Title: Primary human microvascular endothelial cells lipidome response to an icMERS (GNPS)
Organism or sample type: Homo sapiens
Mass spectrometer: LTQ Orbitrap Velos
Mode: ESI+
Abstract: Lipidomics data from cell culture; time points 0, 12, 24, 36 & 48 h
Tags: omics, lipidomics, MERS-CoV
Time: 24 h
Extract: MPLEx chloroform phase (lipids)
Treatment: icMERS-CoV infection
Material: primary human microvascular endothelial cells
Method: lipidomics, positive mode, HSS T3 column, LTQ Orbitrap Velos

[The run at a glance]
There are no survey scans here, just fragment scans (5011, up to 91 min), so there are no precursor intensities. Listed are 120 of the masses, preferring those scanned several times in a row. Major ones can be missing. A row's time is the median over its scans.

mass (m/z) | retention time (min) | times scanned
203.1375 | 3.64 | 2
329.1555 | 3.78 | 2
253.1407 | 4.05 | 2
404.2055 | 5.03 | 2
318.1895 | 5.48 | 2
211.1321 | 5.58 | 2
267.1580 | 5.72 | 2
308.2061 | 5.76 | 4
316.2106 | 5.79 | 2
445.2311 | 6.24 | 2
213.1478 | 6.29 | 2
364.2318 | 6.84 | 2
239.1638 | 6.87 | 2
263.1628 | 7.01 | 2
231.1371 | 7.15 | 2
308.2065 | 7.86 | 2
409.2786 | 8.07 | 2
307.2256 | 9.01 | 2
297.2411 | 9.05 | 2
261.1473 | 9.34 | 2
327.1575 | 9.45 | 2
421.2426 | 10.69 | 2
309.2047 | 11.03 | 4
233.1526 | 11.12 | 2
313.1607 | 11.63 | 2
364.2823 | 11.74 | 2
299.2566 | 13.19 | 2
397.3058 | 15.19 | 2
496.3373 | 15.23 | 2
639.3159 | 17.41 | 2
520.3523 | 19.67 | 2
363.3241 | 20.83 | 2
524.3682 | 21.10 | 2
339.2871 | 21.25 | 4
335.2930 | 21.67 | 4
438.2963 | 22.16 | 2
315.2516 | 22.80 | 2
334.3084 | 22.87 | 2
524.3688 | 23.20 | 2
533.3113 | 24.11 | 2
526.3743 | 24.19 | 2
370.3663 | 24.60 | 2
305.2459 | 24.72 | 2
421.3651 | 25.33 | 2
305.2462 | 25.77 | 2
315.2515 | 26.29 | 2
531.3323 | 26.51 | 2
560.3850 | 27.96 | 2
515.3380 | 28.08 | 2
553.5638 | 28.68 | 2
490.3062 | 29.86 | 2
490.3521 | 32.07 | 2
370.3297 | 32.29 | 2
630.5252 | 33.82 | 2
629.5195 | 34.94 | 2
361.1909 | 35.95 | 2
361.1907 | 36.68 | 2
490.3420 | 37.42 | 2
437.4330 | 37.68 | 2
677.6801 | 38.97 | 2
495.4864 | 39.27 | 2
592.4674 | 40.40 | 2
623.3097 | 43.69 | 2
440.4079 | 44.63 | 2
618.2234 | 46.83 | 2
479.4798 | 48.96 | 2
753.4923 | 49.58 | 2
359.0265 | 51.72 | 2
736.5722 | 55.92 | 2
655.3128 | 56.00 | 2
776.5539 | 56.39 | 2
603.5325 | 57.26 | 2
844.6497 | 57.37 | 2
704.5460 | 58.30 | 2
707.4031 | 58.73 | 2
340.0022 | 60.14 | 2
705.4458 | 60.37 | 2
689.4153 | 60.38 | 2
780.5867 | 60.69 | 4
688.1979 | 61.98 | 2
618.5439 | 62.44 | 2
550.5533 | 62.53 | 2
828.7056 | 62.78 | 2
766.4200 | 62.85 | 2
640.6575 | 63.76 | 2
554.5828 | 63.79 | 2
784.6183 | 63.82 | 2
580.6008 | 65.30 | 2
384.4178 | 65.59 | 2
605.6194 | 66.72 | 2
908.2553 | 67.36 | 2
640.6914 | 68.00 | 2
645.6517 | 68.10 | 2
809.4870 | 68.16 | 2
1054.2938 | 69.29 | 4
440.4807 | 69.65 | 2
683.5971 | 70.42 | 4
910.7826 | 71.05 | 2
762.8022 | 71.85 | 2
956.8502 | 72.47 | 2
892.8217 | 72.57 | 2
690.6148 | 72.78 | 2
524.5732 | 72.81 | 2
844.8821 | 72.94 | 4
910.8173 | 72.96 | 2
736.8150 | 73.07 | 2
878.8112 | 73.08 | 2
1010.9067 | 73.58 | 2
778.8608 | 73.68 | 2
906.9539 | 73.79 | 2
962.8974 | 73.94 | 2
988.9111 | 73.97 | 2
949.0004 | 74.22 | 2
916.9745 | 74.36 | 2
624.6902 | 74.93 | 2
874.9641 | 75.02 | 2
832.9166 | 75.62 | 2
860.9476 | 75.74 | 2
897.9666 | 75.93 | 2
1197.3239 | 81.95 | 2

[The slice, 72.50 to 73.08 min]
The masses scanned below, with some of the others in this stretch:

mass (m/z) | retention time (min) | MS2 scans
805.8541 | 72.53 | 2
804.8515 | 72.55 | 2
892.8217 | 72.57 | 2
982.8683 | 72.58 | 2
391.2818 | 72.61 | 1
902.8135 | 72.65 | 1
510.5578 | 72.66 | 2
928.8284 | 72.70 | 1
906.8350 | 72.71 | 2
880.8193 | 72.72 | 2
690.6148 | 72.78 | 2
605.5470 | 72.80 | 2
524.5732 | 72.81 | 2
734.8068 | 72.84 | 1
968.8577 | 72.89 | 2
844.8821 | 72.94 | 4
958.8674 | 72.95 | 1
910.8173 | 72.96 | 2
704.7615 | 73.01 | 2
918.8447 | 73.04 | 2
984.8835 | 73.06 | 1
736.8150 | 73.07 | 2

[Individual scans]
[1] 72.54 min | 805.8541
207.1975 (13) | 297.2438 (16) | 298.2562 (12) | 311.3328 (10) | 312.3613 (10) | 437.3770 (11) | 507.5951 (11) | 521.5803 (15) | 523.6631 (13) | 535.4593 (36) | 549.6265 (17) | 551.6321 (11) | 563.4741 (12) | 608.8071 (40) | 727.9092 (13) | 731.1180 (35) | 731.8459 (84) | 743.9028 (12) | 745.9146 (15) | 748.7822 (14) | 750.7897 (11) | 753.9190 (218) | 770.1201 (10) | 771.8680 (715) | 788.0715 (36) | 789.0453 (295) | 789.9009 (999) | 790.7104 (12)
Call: Ion formula probably C54H110NO2+. The selected precursor is its M+1 isotope peak.

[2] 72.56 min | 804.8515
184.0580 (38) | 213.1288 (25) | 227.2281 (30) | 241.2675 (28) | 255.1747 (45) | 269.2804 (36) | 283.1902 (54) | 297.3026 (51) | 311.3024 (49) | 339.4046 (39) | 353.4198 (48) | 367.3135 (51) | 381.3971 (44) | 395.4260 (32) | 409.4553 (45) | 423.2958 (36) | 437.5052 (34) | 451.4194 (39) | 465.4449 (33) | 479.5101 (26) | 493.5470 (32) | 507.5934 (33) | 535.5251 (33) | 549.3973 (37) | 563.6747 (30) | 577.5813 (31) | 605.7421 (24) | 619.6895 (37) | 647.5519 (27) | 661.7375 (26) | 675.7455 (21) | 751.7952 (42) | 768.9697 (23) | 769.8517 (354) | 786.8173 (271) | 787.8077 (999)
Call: Ion formula probably C54H110NO2+. A better scan would help confirm this.

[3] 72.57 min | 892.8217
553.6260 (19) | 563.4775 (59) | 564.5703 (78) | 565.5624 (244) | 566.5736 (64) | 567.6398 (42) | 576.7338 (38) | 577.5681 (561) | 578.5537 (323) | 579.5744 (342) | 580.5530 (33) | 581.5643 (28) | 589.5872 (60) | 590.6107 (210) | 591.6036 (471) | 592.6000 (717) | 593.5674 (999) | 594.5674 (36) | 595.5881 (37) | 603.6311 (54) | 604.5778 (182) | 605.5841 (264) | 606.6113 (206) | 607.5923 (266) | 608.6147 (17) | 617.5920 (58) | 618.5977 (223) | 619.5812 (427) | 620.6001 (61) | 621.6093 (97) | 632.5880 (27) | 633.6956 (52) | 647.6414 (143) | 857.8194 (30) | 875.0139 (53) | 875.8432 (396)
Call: Ion formula probably C56H108NO6+. The selected precursor is its M+2 isotope peak.

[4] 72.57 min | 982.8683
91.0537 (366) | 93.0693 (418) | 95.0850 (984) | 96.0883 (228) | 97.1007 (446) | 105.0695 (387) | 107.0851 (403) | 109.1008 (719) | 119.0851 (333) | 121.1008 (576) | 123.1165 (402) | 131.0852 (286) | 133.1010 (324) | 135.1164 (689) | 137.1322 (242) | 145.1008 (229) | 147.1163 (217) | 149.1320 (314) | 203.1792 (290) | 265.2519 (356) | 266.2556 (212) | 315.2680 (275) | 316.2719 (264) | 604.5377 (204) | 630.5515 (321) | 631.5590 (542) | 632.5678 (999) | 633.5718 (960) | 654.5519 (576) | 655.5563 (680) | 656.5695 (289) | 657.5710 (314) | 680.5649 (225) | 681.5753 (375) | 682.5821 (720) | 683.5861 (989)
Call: Composition C63H114NO6+; not identified further. Confidence 0.92. Likely class: Glycerolipids. The selected precursor is its M+2 isotope peak.

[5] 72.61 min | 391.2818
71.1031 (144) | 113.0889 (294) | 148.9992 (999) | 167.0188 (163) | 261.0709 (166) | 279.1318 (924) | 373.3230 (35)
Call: Ion formula probably C24H39O4+. A better scan would help confirm this. Much of the strong signal is not assigned to this ion.

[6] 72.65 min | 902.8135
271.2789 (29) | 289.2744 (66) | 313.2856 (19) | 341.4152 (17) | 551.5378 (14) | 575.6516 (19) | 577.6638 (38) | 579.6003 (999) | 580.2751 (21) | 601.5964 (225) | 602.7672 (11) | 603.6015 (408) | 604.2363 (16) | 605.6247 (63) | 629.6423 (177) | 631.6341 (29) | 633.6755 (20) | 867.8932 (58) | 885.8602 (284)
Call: Composition C57H108NO6+; not identified further.

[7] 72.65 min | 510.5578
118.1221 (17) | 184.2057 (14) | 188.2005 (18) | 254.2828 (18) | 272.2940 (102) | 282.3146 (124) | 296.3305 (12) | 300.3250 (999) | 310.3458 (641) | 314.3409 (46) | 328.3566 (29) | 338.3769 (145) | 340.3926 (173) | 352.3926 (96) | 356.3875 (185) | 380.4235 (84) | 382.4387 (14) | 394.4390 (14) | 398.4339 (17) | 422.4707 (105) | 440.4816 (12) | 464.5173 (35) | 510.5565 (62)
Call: Composition C34H72NO+; not identified further. Confidence 0.97.
Peak formulas, by exact mass:
  510.5565: C34H72NO+ precursor
  422.4707: C29H60N+
  380.4235: C26H54N+
  356.3875: C23H50NO+
  352.3926: C24H50N+
  340.3926: C23H50N+
  338.3769: C23H48N+
  314.3409: C20H44NO+
  310.3458: C21H44N+
  300.3250: C19H42NO+
  282.3146: C19H40N+
  272.2940: C17H38NO+

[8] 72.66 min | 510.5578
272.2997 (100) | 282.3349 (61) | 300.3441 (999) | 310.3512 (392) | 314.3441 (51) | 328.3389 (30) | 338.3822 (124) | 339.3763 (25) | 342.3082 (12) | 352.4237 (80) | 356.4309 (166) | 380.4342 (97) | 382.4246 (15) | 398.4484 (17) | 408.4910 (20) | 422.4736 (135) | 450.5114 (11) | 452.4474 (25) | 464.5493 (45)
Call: Composition C34H72NO+; not identified further. A better scan would help confirm this. Much of the strong signal is not assigned to this ion.

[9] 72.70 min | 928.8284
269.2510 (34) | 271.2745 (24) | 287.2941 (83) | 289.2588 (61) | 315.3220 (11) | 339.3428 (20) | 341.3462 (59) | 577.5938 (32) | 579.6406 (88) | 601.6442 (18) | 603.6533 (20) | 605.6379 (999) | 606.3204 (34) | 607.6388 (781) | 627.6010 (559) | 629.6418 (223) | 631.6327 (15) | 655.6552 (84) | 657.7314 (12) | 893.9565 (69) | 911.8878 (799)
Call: Ion formula probably C59H110NO6+. Much of the strong signal is not assigned to this ion.

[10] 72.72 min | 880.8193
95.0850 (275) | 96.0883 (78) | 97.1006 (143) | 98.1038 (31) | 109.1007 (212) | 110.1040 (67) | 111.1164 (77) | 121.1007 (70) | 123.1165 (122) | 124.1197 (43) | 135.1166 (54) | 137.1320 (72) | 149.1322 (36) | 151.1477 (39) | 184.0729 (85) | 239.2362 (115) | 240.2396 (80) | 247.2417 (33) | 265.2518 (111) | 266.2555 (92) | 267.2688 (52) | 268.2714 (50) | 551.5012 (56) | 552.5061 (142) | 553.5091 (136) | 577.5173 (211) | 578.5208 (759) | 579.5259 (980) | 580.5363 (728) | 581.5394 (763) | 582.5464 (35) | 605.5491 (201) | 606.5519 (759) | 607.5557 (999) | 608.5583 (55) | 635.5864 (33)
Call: Small ions: 137.1320 C10H17+, 135.1166 C10H15+, 123.1165 C9H15+, 121.1007 C9H13+, 111.1164 C8H15+, 109.1007 C8H13+, 97.1006 C7H13+, 95.0850 C7H11+. Formula: undetermined. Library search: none.

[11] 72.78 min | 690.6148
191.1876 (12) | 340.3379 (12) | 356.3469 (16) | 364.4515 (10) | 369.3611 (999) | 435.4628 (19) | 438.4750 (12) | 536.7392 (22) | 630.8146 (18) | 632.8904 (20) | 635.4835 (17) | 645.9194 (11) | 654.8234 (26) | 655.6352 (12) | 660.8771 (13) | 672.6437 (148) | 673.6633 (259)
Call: Ion formula probably C47H80NO2+. A better scan would help confirm this.

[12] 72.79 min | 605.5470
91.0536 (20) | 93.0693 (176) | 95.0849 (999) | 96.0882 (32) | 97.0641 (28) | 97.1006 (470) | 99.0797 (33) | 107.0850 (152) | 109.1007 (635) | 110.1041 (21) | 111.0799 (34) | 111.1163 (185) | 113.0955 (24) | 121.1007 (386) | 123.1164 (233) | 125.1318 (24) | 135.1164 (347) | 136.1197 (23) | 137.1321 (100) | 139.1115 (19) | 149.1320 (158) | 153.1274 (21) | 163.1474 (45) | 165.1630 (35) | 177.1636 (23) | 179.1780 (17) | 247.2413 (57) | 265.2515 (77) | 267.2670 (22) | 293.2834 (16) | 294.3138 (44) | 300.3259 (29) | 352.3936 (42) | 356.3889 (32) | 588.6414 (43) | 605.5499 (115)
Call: Likely formula C39H74O5 ([M+H-H2O]+, ion C39H73O4+). Confidence 0.93. Likely class: Glycerolipids.
Peak formulas, by exact mass:
  605.5499: C39H73O4+ precursor
  265.2515: C18H33O+
  247.2413: C18H31+
  163.1474: C12H19+
  149.1320: C11H17+
  137.1321: C10H17+
  135.1164: C10H15+
  123.1164: C9H15+
  121.1007: C9H13+
  111.1163: C8H15+
  109.1007: C8H13+
  107.0850: C8H11+
  97.1006: C7H13+
  95.0849: C7H11+
  93.0693: C7H9+

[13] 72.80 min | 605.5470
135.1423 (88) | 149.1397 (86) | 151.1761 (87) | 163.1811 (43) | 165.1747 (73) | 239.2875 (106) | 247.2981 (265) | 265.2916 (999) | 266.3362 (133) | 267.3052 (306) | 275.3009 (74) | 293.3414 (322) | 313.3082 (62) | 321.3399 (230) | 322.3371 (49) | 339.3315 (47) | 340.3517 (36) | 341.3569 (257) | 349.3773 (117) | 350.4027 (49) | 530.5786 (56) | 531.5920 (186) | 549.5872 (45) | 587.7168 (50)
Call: Composition C39H73O4+; not identified further. A better scan would help confirm this.

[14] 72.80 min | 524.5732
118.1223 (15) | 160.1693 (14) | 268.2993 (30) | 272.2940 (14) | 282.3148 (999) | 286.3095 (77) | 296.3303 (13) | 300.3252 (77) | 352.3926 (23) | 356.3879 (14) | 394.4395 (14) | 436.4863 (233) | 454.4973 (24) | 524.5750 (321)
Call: Likely formula C35H74NO ([M]+, ion C35H74NO+). Confidence 0.76. Likely class: Organonitrogen compounds.
Peak formulas, by exact mass:
  524.5750: C35H74NO+ precursor
  436.4863: C30H62N+
  300.3252: C19H42NO+
  286.3095: C18H40NO+
  282.3148: C19H40N+

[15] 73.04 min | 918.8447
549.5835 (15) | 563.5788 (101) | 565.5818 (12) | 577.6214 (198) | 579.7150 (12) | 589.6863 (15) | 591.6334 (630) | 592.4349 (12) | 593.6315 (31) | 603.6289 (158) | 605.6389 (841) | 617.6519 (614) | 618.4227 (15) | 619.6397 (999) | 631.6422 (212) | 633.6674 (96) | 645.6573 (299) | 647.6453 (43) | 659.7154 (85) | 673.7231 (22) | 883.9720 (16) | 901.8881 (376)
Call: Ion formula probably C58H112NO6+.

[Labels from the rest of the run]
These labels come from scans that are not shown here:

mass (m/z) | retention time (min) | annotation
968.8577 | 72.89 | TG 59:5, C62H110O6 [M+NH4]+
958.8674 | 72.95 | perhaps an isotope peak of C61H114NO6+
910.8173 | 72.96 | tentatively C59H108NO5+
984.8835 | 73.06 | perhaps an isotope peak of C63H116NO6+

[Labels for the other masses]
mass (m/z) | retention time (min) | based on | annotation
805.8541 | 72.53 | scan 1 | perhaps an isotope peak of C54H110NO2+
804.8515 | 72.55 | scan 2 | tentatively C54H110NO2+
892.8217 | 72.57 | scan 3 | perhaps an isotope peak of C56H108NO6+
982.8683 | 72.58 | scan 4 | perhaps an isotope peak of C63H114NO6+
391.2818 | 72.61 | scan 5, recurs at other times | tentatively C24H39O4+ (the spectrum may be mixed) (perhaps background, or a peak's tail)
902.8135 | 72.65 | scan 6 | probably C57H108NO6+
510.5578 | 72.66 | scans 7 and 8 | C34H72NO+
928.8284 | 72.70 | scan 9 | tentatively C59H110NO6+ (the spectrum may be mixed)
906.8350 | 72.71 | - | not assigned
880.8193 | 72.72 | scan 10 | not assigned
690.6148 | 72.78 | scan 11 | tentatively C47H80NO2+
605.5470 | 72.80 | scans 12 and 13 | probably C39H74O5 [M+H-H2O]+
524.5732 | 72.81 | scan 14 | probably C35H74NO [M]+
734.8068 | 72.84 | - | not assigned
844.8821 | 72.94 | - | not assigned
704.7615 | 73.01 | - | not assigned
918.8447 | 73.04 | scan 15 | tentatively C58H112NO6+
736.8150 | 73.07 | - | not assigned